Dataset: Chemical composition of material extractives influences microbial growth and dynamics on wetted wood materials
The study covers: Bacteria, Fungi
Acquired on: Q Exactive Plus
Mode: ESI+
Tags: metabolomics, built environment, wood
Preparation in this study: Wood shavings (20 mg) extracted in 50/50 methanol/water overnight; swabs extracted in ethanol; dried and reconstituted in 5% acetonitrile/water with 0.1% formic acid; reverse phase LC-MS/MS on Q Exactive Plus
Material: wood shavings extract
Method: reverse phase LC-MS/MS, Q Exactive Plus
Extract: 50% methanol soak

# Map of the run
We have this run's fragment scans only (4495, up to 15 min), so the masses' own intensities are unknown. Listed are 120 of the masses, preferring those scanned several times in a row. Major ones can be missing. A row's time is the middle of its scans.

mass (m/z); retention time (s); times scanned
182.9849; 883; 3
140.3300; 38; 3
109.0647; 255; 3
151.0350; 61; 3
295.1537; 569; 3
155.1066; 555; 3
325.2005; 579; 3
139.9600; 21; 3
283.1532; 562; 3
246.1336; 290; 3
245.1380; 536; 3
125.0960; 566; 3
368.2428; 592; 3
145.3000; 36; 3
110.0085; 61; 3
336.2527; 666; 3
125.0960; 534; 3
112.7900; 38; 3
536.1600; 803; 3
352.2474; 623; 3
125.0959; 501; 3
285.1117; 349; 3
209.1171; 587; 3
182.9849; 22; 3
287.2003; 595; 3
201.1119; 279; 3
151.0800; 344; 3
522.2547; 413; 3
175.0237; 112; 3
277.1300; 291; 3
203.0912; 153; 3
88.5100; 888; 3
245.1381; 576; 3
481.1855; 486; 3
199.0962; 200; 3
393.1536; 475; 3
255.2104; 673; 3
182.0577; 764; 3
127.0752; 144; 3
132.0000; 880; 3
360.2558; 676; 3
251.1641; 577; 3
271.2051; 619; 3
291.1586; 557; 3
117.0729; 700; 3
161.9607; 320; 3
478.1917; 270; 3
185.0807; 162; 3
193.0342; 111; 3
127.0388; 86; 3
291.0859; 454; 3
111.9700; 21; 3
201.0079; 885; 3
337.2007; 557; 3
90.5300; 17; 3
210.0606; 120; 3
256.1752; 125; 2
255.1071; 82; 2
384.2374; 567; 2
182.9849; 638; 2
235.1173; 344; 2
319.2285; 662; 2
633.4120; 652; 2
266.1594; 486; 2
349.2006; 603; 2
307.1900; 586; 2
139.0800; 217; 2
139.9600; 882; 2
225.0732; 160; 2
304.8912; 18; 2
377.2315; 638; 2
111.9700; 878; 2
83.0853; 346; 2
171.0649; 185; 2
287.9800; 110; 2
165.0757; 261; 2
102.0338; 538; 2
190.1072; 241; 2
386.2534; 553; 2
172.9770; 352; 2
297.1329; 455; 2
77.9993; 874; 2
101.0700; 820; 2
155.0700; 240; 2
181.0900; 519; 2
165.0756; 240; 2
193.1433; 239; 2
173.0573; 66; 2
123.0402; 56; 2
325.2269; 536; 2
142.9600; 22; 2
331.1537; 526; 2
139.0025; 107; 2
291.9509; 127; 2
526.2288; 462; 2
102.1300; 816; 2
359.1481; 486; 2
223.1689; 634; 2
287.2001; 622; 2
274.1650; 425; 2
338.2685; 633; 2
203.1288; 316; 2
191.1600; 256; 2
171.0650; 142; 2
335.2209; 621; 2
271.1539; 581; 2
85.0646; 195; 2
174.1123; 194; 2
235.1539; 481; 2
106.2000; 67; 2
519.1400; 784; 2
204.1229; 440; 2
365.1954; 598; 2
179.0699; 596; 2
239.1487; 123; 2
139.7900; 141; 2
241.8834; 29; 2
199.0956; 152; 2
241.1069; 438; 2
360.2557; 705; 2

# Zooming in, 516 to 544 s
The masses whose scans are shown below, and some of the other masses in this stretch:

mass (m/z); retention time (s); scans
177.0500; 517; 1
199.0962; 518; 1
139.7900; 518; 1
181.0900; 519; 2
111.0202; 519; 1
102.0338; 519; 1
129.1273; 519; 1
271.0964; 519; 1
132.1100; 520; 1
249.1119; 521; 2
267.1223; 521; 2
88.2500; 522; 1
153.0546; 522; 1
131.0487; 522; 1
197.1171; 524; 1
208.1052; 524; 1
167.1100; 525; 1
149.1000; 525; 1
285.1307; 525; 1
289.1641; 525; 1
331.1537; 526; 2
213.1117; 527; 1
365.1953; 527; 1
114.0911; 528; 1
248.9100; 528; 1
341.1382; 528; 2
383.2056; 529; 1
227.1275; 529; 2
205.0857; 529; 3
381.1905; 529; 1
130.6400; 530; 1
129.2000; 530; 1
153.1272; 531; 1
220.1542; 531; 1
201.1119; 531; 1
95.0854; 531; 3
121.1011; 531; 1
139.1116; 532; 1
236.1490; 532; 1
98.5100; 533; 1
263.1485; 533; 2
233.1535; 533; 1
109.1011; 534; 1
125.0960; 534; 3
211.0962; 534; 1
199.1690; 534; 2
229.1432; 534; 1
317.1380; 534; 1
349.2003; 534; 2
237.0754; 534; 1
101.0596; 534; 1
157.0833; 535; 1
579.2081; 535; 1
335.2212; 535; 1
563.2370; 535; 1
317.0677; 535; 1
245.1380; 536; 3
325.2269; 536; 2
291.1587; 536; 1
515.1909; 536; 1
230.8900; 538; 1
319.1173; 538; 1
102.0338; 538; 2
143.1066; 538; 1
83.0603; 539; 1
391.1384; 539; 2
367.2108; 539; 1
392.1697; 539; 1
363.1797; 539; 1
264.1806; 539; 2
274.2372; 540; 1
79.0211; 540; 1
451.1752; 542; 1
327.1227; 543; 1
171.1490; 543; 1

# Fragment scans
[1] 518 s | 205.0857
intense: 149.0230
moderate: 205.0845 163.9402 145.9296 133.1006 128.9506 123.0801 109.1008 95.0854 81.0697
Composition C12H13O3+; not identified further. Estimated probability 0.98.
Candidates for C12H14O4 [M+H-H2O]+, with the chance of each: 0.07 Monobutyl phthalate, CCCCOC(=O)c1ccccc1C(=O)O; 0.04 Diethyl phthalate, CCOC(=O)c1ccccc1C(=O)OCC; 0.89 something else
Assigned peaks: m/z 205.0845 C12H13O3+ precursor; m/z 149.0230 C8H5O3+ (loss of C4H8); m/z 133.1006 C10H13+ (loss of C2O3); m/z 123.0801 C8H11O+ (loss of C4H2O2); m/z 81.0697 C6H9+ (loss of C6H4O3)

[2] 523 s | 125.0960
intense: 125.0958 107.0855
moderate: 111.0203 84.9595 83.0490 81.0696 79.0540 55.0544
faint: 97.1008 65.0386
Likely formula C8H12O ([M+H]+, ion C8H13O+). Estimated probability 0.73.
Candidates for C8H12O [M+H]+, with the chance of each: 0.07 2,3-Dimethyl-2-cyclohexen-1-one, CC1=C(C)C(=O)CCC1; 0.07 4,5,5-trimethylcyclopent-2-en-1-one, CC1C=CC(=O)C1(C)C; 0.86 something else
Assigned peaks: m/z 125.0958 C8H13O+ precursor; m/z 107.0855 C8H11+ (loss of H2O); m/z 97.1008 C7H13+ (loss of CO); m/z 83.0490 C5H7O+ (loss of C3H6); m/z 81.0696 C6H9+ (loss of C2H4O); m/z 79.0540 C6H7+ (loss of C2H6O); m/z 65.0386 C5H5+ (loss of C3H8O); m/z 55.0544 C4H7+ (loss of C4H6O)

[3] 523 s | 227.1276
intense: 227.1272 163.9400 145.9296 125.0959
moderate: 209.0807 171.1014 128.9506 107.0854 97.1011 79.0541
Composition C12H19O4+; not identified further. This scan alone may not settle the call. Estimated probability 0.98.
Assigned peaks: m/z 227.1272 C12H19O4+ precursor; m/z 171.1014 C9H15O3+ (loss of C3H4O); m/z 125.0959 C8H13O+ (loss of C4H6O3); m/z 107.0854 C8H11+ (loss of C4H8O4); m/z 97.1011 C7H13+ (loss of C5H6O4); m/z 79.0541 C6H7+ (loss of C6H12O4)

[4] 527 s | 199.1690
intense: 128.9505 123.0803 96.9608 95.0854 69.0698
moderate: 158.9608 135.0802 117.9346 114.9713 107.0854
Likely formula C12H22O2 ([M+H]+, ion C12H23O2+). Much of the strong signal is not assigned to this ion.

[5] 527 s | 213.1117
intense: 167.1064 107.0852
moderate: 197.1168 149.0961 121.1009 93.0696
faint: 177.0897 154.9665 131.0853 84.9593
Likely formula C11H16O4 ([M+H]+, ion C11H17O4+). Estimated probability 0.96.
Assigned peaks: m/z 167.1064 C10H15O2+ (loss of CH2O2); m/z 149.0961 C10H13O+ (loss of CH2O2 + H2O); m/z 131.0853 C10H11+; m/z 121.1009 C9H13+ (loss of C2H4O4); m/z 107.0852 C8H11+ (loss of C3H6O4); m/z 93.0696 C7H9+ (loss of C4H8O4)

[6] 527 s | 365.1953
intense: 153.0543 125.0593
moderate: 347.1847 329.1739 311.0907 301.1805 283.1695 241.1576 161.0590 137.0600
Likely formula C20H28O6 ([M+H]+, ion C20H29O6+). Estimated probability 0.72.
Assigned peaks: m/z 347.1847 C20H27O5+ (loss of H2O); m/z 329.1739 C20H25O4+ (loss of 2 H2O); m/z 301.1805 C19H25O3+ (loss of CH2O2 + H2O); m/z 283.1695 C19H23O2+; m/z 241.1576 C17H21O+ (loss of C3H8O5); m/z 161.0590 C10H9O2+; m/z 153.0543 C8H9O3+; m/z 137.0600 C8H9O2+; m/z 125.0593 C7H9O2+

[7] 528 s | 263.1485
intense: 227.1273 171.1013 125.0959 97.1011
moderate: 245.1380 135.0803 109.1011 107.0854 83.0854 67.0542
Tentative: MG 9:1;O2 (C12H22O6, [M+H]+). Only the carbons, unsaturation and extra oxygens of the chain are known. (monoacylglycerol).
Assigned peaks: m/z 245.1380 C12H21O5+ (loss of H2O); m/z 227.1273 C12H19O4+ (loss of 2 H2O); m/z 171.1013 C9H15O3+ (loss of C3H8O3); m/z 135.0803 C9H11O+; m/z 125.0959 C8H13O+ (loss of C4H10O5); m/z 109.1011 C8H13+ (loss of C4H10O6); m/z 107.0854 C8H11+; m/z 97.1011 C7H13+ (loss of C5H10O6); m/z 83.0854 C6H11+ (loss of C6H12O6); m/z 67.0542 C5H7+ (loss of C7H16O6)

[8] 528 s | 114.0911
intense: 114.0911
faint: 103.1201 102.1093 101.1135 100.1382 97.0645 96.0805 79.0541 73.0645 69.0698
Composition C6H12NO+; not identified further. Estimated probability 1.00.
Assigned peaks: m/z 114.0911 C6H12NO+ precursor; m/z 97.0645 C6H9O+ (loss of NH3); m/z 96.0805 C6H10N+ (loss of H2O); m/z 79.0541 C6H7+ (loss of H2O + NH3); m/z 73.0645 C4H9O+ (loss of C2H3N); m/z 69.0698 C5H9+ (loss of CH3NO)

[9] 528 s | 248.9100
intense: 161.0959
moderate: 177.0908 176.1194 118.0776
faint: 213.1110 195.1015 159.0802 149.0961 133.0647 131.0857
No confident formula. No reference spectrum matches.

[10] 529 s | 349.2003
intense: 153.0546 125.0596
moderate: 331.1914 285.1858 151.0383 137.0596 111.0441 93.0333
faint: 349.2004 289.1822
Composition C20H29O5+; not identified further. Estimated probability 0.99.
Candidates for C20H28O5 [M+H]+, with the chance of each: 0.12 COc1cc(C=O)ccc1OC(=O)CCCCCCCCCCC=O (in silico); 0.88 something else
Assigned peaks: m/z 349.2004 C20H29O5+ precursor; m/z 153.0546 C8H9O3+ (loss of C12H20O2); m/z 151.0383 C8H7O3+ (loss of C12H22O2); m/z 137.0596 C8H9O2+; m/z 125.0596 C7H9O2+; m/z 111.0441 C6H7O2+; m/z 93.0333 C6H5O+

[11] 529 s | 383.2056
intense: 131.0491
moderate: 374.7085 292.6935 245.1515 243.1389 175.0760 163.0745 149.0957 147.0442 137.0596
Ion formula probably C20H31O7+. Estimated probability 0.63.
Assigned peaks: m/z 175.0760 C11H11O2+; m/z 163.0745 C10H11O2+; m/z 149.0957 C10H13O+; m/z 147.0442 C9H7O2+; m/z 137.0596 C8H9O2+; m/z 131.0491 C9H7O+

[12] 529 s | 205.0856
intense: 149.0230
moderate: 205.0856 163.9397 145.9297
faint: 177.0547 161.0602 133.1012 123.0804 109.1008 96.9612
Ion formula probably C12H13O3+. Estimated probability 0.87.
Assigned peaks: m/z 205.0856 C12H13O3+ precursor; m/z 177.0547 C10H9O3+ (loss of C2H4); m/z 161.0602 C10H9O2+ (loss of C2H4O); m/z 149.0230 C8H5O3+ (loss of C4H8); m/z 133.1012 C10H13+ (loss of C2O3); m/z 123.0804 C8H11O+ (loss of C4H2O2)

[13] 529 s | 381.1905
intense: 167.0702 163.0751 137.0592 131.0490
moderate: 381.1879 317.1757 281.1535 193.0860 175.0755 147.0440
Likely formula C20H28O7 ([M+H]+, ion C20H29O7+). Estimated probability 0.81.
Assigned peaks: m/z 381.1879 C20H29O7+ precursor; m/z 317.1757 C19H25O4+ (loss of CH2O2 + H2O); m/z 281.1535 C19H21O2+; m/z 193.0860 C11H13O3+ (loss of C9H16O4); m/z 175.0755 C11H11O2+; m/z 167.0702 C9H11O3+; m/z 163.0751 C10H11O2+; m/z 147.0440 C9H7O2+; m/z 137.0592 C8H9O2+; m/z 131.0490 C9H7O+

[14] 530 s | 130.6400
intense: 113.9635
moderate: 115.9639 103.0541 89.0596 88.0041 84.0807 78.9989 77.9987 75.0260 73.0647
No confident formula. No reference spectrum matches.

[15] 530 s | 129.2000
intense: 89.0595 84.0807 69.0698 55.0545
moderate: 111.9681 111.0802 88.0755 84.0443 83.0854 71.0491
No confident formula. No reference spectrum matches.

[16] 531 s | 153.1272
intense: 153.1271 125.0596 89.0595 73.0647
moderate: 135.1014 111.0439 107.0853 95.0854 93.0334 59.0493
Likely formula C10H16O ([M+H]+, ion C10H17O+). Estimated probability 0.73.
Candidates for C10H16O [M+H]+, with the chance of each: 0.06 1(7),8-p-Menthadien-2-ol, C=C1CCC(C(=C)C)CC1O; 0.06 Myrtenol, CC1(C)C2CC=C(CO)C1C2; 0.06 Verbenol, CC1=CC(O)C2CC1C2(C)C; 0.06 Pinocarveol, C=C1C(O)CC2CC1C2(C)C; 0.76 something else
Assigned peaks: m/z 153.1271 C10H17O+ precursor; m/z 107.0853 C8H11+ (loss of C2H6O); m/z 95.0854 C7H11+ (loss of C3H6O); m/z 73.0647 C4H9O+ (loss of C6H8); m/z 59.0493 C3H7O+ (loss of C7H10)

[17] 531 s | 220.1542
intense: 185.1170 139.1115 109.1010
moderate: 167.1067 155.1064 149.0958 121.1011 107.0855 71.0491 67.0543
Likely formula C10H18O4 ([M+NH4]+, ion C10H22NO4+). Estimated probability 0.97.
Assigned peaks: m/z 185.1170 C10H17O3+ (loss of H2O + NH3); m/z 167.1067 C10H15O2+ (loss of 2 H2O + NH3); m/z 155.1064 C9H15O2+; m/z 149.0958 C10H13O+; m/z 139.1115 C9H15O+; m/z 121.1011 C9H13+; m/z 109.1010 C8H13+; m/z 107.0855 C8H11+; m/z 71.0491 C4H7O+ (loss of C6H15NO3); m/z 67.0543 C5H7+

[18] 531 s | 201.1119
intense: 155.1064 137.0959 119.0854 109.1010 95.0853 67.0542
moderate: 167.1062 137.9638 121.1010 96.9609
Composition C10H17O4+; not identified further. Estimated probability 1.00.
Assigned peaks: m/z 155.1064 C9H15O2+ (loss of CH2O2); m/z 137.0959 C9H13O+ (loss of CH2O2 + H2O); m/z 121.1010 C9H13+ (loss of CH4O4); m/z 119.0854 C9H11+; m/z 109.1010 C8H13+ (loss of C2H4O4); m/z 95.0853 C7H11+ (loss of C3H6O4); m/z 67.0542 C5H7+ (loss of C5H10O4)

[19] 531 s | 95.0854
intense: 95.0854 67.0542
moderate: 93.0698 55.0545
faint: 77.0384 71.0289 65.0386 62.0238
Composition C7H11+; not identified further. Estimated probability 1.00.
Assigned peaks: m/z 95.0854 C7H11+ precursor; m/z 67.0542 C5H7+ (loss of C2H4); m/z 65.0386 C5H5+ (loss of C2H6); m/z 55.0545 C4H7+ (loss of C3H4)

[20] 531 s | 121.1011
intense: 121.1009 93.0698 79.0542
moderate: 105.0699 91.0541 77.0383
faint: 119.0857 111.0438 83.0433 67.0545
Composition C9H13+; not identified further. Estimated probability 1.00.
Assigned peaks: m/z 121.1009 C9H13+ precursor; m/z 105.0699 C8H9+ (loss of CH4); m/z 93.0698 C7H9+ (loss of C2H4); m/z 91.0541 C7H7+ (loss of C2H6); m/z 79.0542 C6H7+ (loss of C3H6); m/z 77.0383 C6H5+ (loss of C3H8); m/z 67.0545 C5H7+ (loss of C4H6)

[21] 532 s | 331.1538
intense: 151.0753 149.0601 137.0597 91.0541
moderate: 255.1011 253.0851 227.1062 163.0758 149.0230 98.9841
Likely formula C19H22O5 ([M+H]+, ion C19H23O5+). Estimated probability 0.89.
Assigned peaks: m/z 255.1011 C16H15O3+ (loss of C3H8O2); m/z 253.0851 C16H13O3+; m/z 227.1062 C15H15O2+ (loss of C4H8O3); m/z 163.0758 C10H11O2+ (loss of C9H12O3); m/z 151.0753 C9H11O2+ (loss of C10H12O3); m/z 149.0601 C9H9O2+ (loss of C10H14O3); m/z 149.0230 C8H5O3+ (loss of C11H18O2); m/z 137.0597 C8H9O2+ (loss of C11H14O3); m/z 91.0541 C7H7+

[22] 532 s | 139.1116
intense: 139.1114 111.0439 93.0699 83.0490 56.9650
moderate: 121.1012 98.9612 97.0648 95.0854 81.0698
Composition C9H15O+; not identified further. Estimated probability 0.98.
Assigned peaks: m/z 139.1114 C9H15O+ precursor; m/z 121.1012 C9H13+ (loss of H2O); m/z 97.0648 C6H9O+ (loss of C3H6); m/z 95.0854 C7H11+ (loss of C2H4O); m/z 93.0699 C7H9+ (loss of C2H6O); m/z 83.0490 C5H7O+ (loss of C4H8); m/z 81.0698 C6H9+ (loss of C3H6O)

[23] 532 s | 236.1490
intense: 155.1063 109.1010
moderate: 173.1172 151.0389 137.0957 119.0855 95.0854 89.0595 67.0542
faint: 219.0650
Ion formula probably C10H22NO5+. Estimated probability 0.71.
Candidates for C10H18O5 [M+NH4]+, with the chance of each: 0.20 2-Hydroxydecanedioic acid, O=C(O)CCCCCCCC(O)C(=O)O; 0.80 something else
Assigned peaks: m/z 173.1172 C9H17O3+ (loss of CH5NO2); m/z 155.1063 C9H15O2+; m/z 137.0957 C9H13O+; m/z 119.0855 C9H11+; m/z 109.1010 C8H13+; m/z 95.0854 C7H11+; m/z 89.0595 C4H9O2+ (loss of C6H13NO3); m/z 67.0542 C5H7+

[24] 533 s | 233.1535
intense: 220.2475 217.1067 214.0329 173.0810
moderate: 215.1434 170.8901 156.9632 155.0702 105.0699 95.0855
Ion formula probably C15H21O2+. Much of the strong signal is not assigned to this ion.

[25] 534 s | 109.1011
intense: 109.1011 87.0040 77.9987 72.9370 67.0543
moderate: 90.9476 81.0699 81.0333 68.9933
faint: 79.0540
Ion formula probably C8H13+.

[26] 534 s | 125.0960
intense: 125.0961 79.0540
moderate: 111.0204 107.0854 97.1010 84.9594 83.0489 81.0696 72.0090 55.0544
Composition C8H13O+; not identified further. Estimated probability 0.99.
Assigned peaks: m/z 125.0961 C8H13O+ precursor; m/z 107.0854 C8H11+ (loss of H2O); m/z 97.1010 C7H13+ (loss of CO); m/z 83.0489 C5H7O+ (loss of C3H6); m/z 81.0696 C6H9+ (loss of C2H4O); m/z 79.0540 C6H7+ (loss of C2H6O); m/z 55.0544 C4H7+ (loss of C4H6O)

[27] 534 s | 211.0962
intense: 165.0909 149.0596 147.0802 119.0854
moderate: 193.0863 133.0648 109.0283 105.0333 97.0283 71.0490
Likely formula C11H14O4 ([M+H]+, ion C11H15O4+). Estimated probability 0.92.
Assigned peaks: m/z 193.0863 C11H13O3+ (loss of H2O); m/z 165.0909 C10H13O2+ (loss of CH2O2); m/z 149.0596 C9H9O2+ (loss of C2H6O2); m/z 147.0802 C10H11O+ (loss of CH2O2 + H2O); m/z 133.0648 C9H9O+ (loss of C2H6O3); m/z 119.0854 C9H11+ (loss of C2H4O4); m/z 109.0283 C6H5O2+ (loss of C5H10O2); m/z 105.0333 C7H5O+ (loss of C4H10O3); m/z 97.0283 C5H5O2+ (loss of C6H10O2); m/z 71.0490 C4H7O+ (loss of C7H8O3)

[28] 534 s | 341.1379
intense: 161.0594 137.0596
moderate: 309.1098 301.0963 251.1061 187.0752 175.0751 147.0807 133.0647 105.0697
Composition C20H21O5+; not identified further. Estimated probability 1.00.
Assigned peaks: m/z 251.1061 C17H15O2+ (loss of C3H6O3); m/z 187.0752 C12H11O2+ (loss of C8H10O3); m/z 175.0751 C11H11O2+ (loss of C9H10O3); m/z 161.0594 C10H9O2+ (loss of C10H12O3); m/z 147.0807 C10H11O+ (loss of C10H10O4); m/z 137.0596 C8H9O2+; m/z 133.0647 C9H9O+; m/z 105.0697 C8H9+

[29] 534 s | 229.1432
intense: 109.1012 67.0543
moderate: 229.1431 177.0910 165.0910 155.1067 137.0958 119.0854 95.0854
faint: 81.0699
Likely formula C12H20O4 ([M+H]+, ion C12H21O4+). Estimated probability 0.90.
Assigned peaks: m/z 229.1431 C12H21O4+ precursor; m/z 177.0910 C11H13O2+; m/z 165.0910 C10H13O2+; m/z 155.1067 C9H15O2+ (loss of C3H6O2); m/z 137.0958 C9H13O+ (loss of C3H8O3); m/z 119.0854 C9H11+; m/z 109.1012 C8H13+ (loss of C4H8O4); m/z 95.0854 C7H11+ (loss of C5H10O4); m/z 81.0699 C6H9+ (loss of C6H12O4); m/z 67.0543 C5H7+ (loss of C7H14O4)

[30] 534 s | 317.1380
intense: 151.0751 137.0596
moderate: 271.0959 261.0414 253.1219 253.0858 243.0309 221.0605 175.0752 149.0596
Likely formula C18H20O5 ([M+H]+, ion C18H21O5+). Estimated probability 0.93.
Assigned peaks: m/z 271.0959 C16H15O4+ (loss of C2H6O); m/z 253.1219 C17H17O2+ (loss of CH2O2 + H2O); m/z 253.0858 C16H13O3+; m/z 175.0752 C11H11O2+ (loss of C7H10O3); m/z 151.0751 C9H11O2+ (loss of C9H10O3); m/z 149.0596 C9H9O2+ (loss of C9H12O3); m/z 137.0596 C8H9O2+ (loss of C10H12O3)

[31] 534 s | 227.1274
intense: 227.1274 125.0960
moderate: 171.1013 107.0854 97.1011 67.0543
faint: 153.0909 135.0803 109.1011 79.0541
Composition C12H19O4+; not identified further. Estimated probability 1.00.
Assigned peaks: m/z 227.1274 C12H19O4+ precursor; m/z 171.1013 C9H15O3+ (loss of C3H4O); m/z 153.0909 C9H13O2+ (loss of C3H6O2); m/z 135.0803 C9H11O+ (loss of C3H8O3); m/z 125.0960 C8H13O+ (loss of C4H6O3); m/z 109.1011 C8H13+ (loss of C4H6O4); m/z 107.0854 C8H11+ (loss of C4H8O4); m/z 97.1011 C7H13+ (loss of C5H6O4); m/z 79.0541 C6H7+ (loss of C6H12O4); m/z 67.0543 C5H7+ (loss of C7H12O4)

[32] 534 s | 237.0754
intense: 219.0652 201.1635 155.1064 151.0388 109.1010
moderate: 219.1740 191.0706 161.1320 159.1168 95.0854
Ion formula probably C12H13O5+.

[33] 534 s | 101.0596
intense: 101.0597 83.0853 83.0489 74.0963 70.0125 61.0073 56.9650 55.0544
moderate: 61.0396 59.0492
Likely formula C5H8O2 ([M+H]+, ion C5H9O2+). Much of the strong signal is not assigned to this ion.

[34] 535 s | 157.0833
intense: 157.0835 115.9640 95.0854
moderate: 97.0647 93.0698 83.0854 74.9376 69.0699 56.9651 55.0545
Ion formula probably C6H14NaO3+. This scan alone may not settle the call.

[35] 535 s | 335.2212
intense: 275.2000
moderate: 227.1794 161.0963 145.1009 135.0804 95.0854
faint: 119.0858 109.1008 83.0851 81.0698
Likely formula C20H30O4 ([M+H]+, ion C20H31O4+). Estimated probability 0.72.
Assigned peaks: m/z 275.2000 C18H27O2+ (loss of C2H4O2); m/z 227.1794 C17H23+ (loss of C3H8O4); m/z 161.0963 C11H13O+ (loss of C9H18O3); m/z 145.1009 C11H13+ (loss of C9H18O4); m/z 135.0804 C9H11O+; m/z 119.0858 C9H11+; m/z 109.1008 C8H13+; m/z 95.0854 C7H11+; m/z 83.0851 C6H11+; m/z 81.0698 C6H9+

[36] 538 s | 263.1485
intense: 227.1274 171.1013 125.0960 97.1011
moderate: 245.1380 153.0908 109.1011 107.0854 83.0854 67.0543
C12H22O6, [M+H]+: MG 9:1;O2 or an isomer (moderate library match). The places of the oxygens and of any double bond are not determined. (monoacylglycerol).
Assigned peaks: m/z 245.1380 C12H21O5+ (loss of H2O); m/z 227.1274 C12H19O4+ (loss of 2 H2O); m/z 171.1013 C9H15O3+ (loss of C3H8O3); m/z 153.0908 C9H13O2+; m/z 125.0960 C8H13O+ (loss of C4H10O5); m/z 109.1011 C8H13+ (loss of C4H10O6); m/z 107.0854 C8H11+; m/z 97.1011 C7H13+ (loss of C5H10O6); m/z 83.0854 C6H11+ (loss of C6H12O6); m/z 67.0543 C5H7+ (loss of C7H16O6)

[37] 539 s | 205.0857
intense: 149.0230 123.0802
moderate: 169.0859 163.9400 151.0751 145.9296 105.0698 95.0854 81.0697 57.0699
Composition C12H13O3+; not identified further. Estimated probability 1.00.
Assigned peaks: m/z 151.0751 C9H11O2+ (loss of C3H2O); m/z 149.0230 C8H5O3+ (loss of C4H8); m/z 123.0802 C8H11O+ (loss of C4H2O2); m/z 105.0698 C8H9+ (loss of C4H4O3); m/z 81.0697 C6H9+ (loss of C6H4O3); m/z 57.0699 C4H9+ (loss of C8H4O3)

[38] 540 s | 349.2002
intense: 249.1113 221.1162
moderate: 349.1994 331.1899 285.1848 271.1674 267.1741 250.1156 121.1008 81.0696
Likely formula C20H28O5 ([M+H]+, ion C20H29O5+). Estimated probability 0.84.
Assigned peaks: m/z 349.1994 C20H29O5+ precursor; m/z 331.1899 C20H27O4+ (loss of H2O); m/z 285.1848 C19H25O2+ (loss of CH2O2 + H2O); m/z 267.1741 C19H23O+; m/z 249.1113 C14H17O4+ (loss of C6H12O); m/z 221.1162 C13H17O3+ (loss of C7H12O2); m/z 121.1008 C9H13+; m/z 81.0696 C6H9+

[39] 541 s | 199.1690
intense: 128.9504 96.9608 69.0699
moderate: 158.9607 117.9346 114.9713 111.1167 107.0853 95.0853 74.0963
Likely formula C12H22O2 ([M+H]+, ion C12H23O2+). Much of the strong signal is not assigned to this ion.

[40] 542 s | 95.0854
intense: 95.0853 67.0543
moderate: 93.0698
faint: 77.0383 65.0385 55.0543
Composition C7H11+; not identified further. Estimated probability 1.00.
Assigned peaks: m/z 95.0853 C7H11+ precursor; m/z 67.0543 C5H7+ (loss of C2H4); m/z 65.0385 C5H5+ (loss of C2H6); m/z 55.0543 C4H7+ (loss of C3H4)

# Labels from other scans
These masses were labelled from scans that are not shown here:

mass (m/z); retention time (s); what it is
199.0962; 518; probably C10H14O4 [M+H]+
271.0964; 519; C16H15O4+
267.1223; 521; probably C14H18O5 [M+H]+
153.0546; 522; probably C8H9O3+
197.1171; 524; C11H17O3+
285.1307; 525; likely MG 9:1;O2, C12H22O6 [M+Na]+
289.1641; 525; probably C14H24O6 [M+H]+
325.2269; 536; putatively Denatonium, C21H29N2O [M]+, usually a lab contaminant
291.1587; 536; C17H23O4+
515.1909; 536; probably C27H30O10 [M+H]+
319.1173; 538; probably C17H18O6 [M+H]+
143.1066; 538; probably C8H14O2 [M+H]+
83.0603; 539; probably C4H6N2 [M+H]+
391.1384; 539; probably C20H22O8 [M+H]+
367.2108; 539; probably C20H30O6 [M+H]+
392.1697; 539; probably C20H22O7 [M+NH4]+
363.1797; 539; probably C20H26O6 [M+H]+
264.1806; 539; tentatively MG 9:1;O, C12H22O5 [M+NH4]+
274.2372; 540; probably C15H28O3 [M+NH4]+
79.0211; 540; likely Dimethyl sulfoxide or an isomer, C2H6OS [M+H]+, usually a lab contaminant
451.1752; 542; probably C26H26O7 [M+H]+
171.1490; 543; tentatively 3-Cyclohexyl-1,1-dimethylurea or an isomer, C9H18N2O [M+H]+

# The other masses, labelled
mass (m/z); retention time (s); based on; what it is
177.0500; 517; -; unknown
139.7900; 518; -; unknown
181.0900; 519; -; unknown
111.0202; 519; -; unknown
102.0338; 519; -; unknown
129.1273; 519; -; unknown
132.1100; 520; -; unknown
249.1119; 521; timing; probably [M+H-H2O]+ of the molecule that gives 267.1223 (C14H18O5)
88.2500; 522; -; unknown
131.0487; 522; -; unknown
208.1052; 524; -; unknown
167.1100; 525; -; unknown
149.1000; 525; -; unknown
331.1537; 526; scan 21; probably C19H22O5 [M+H]+
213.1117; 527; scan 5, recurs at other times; probably C11H16O4 [M+H]+ (perhaps background, or a peak's tail)
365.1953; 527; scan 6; probably C20H28O6 [M+H]+
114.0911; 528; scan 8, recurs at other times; C6H12NO+ (perhaps background, or a peak's tail)
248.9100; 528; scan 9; unknown
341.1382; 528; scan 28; C20H21O5+
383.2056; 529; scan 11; tentatively C20H31O7+
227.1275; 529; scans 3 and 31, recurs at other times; probably C12H19O4+ (perhaps background, or a peak's tail)
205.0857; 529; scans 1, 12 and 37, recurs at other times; C12H13O3+ (perhaps background, or a peak's tail)
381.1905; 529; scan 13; probably C20H28O7 [M+H]+
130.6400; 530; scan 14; unknown
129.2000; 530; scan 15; unknown
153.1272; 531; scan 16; probably C10H16O [M+H]+
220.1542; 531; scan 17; probably C10H18O4 [M+NH4]+
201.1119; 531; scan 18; C10H17O4+
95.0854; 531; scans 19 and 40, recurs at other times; C7H11+ (perhaps background, or a peak's tail)
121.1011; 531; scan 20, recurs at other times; C9H13+ (perhaps background, or a peak's tail)
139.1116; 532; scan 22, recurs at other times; C9H15O+ (perhaps background, or a peak's tail)
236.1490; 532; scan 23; tentatively C10H22NO5+
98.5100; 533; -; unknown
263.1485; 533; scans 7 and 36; tentatively MG 9:1;O2 or an isomer, C12H22O6 [M+H]+
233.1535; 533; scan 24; tentatively C15H21O2+ (the spectrum may be mixed)
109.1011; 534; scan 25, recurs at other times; tentatively C8H13+ (perhaps background, or a peak's tail)
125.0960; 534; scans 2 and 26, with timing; probably [M+H-H2O]+ of the molecule that gives 143.1066 (C8H14O2)
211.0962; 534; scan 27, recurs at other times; probably C11H14O4 [M+H]+ (perhaps background, or a peak's tail)
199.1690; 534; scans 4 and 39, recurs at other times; probably C12H22O2 [M+H]+ (the spectrum may be mixed) (perhaps background, or a peak's tail)
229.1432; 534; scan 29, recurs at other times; probably C12H20O4 [M+H]+ (perhaps background, or a peak's tail)
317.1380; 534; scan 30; probably C18H20O5 [M+H]+
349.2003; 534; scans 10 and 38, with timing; probably [M+H-H2O]+ of the molecule that gives 367.2108 (C20H30O6)
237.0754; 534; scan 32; tentatively C12H13O5+
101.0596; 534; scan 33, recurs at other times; probably C5H8O2 [M+H]+ (the spectrum may be mixed) (perhaps background, or a peak's tail)
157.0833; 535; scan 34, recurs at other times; tentatively C6H14NaO3+ (perhaps background, or a peak's tail)
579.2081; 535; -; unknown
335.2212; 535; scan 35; probably C20H30O4 [M+H]+
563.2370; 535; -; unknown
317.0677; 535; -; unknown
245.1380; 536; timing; probably [M+H-H2O]+ of the molecule that gives 263.1485 (tentatively MG 9:1;O2 or an isomer)
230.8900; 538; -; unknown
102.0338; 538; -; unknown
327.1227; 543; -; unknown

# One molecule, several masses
- At 521 s, 2 masses probably come from one molecule, C14H18O5: 267.1223 [M+H]+ and 249.1119 [M+H-H2O]+.
- At 533 s, 2 masses probably come from one molecule, tentatively MG 9:1;O2 or an isomer (C12H22O6): 263.1485 [M+H]+ and 245.1380 [M+H-H2O]+.
- At 538 s, 2 masses probably come from one molecule, C8H14O2: 143.1066 [M+H]+ and 125.0960 [M+H-H2O]+.
- At 539 s, 2 masses probably come from one molecule, C20H30O6: 367.2108 [M+H]+ and 349.2003 [M+H-H2O]+.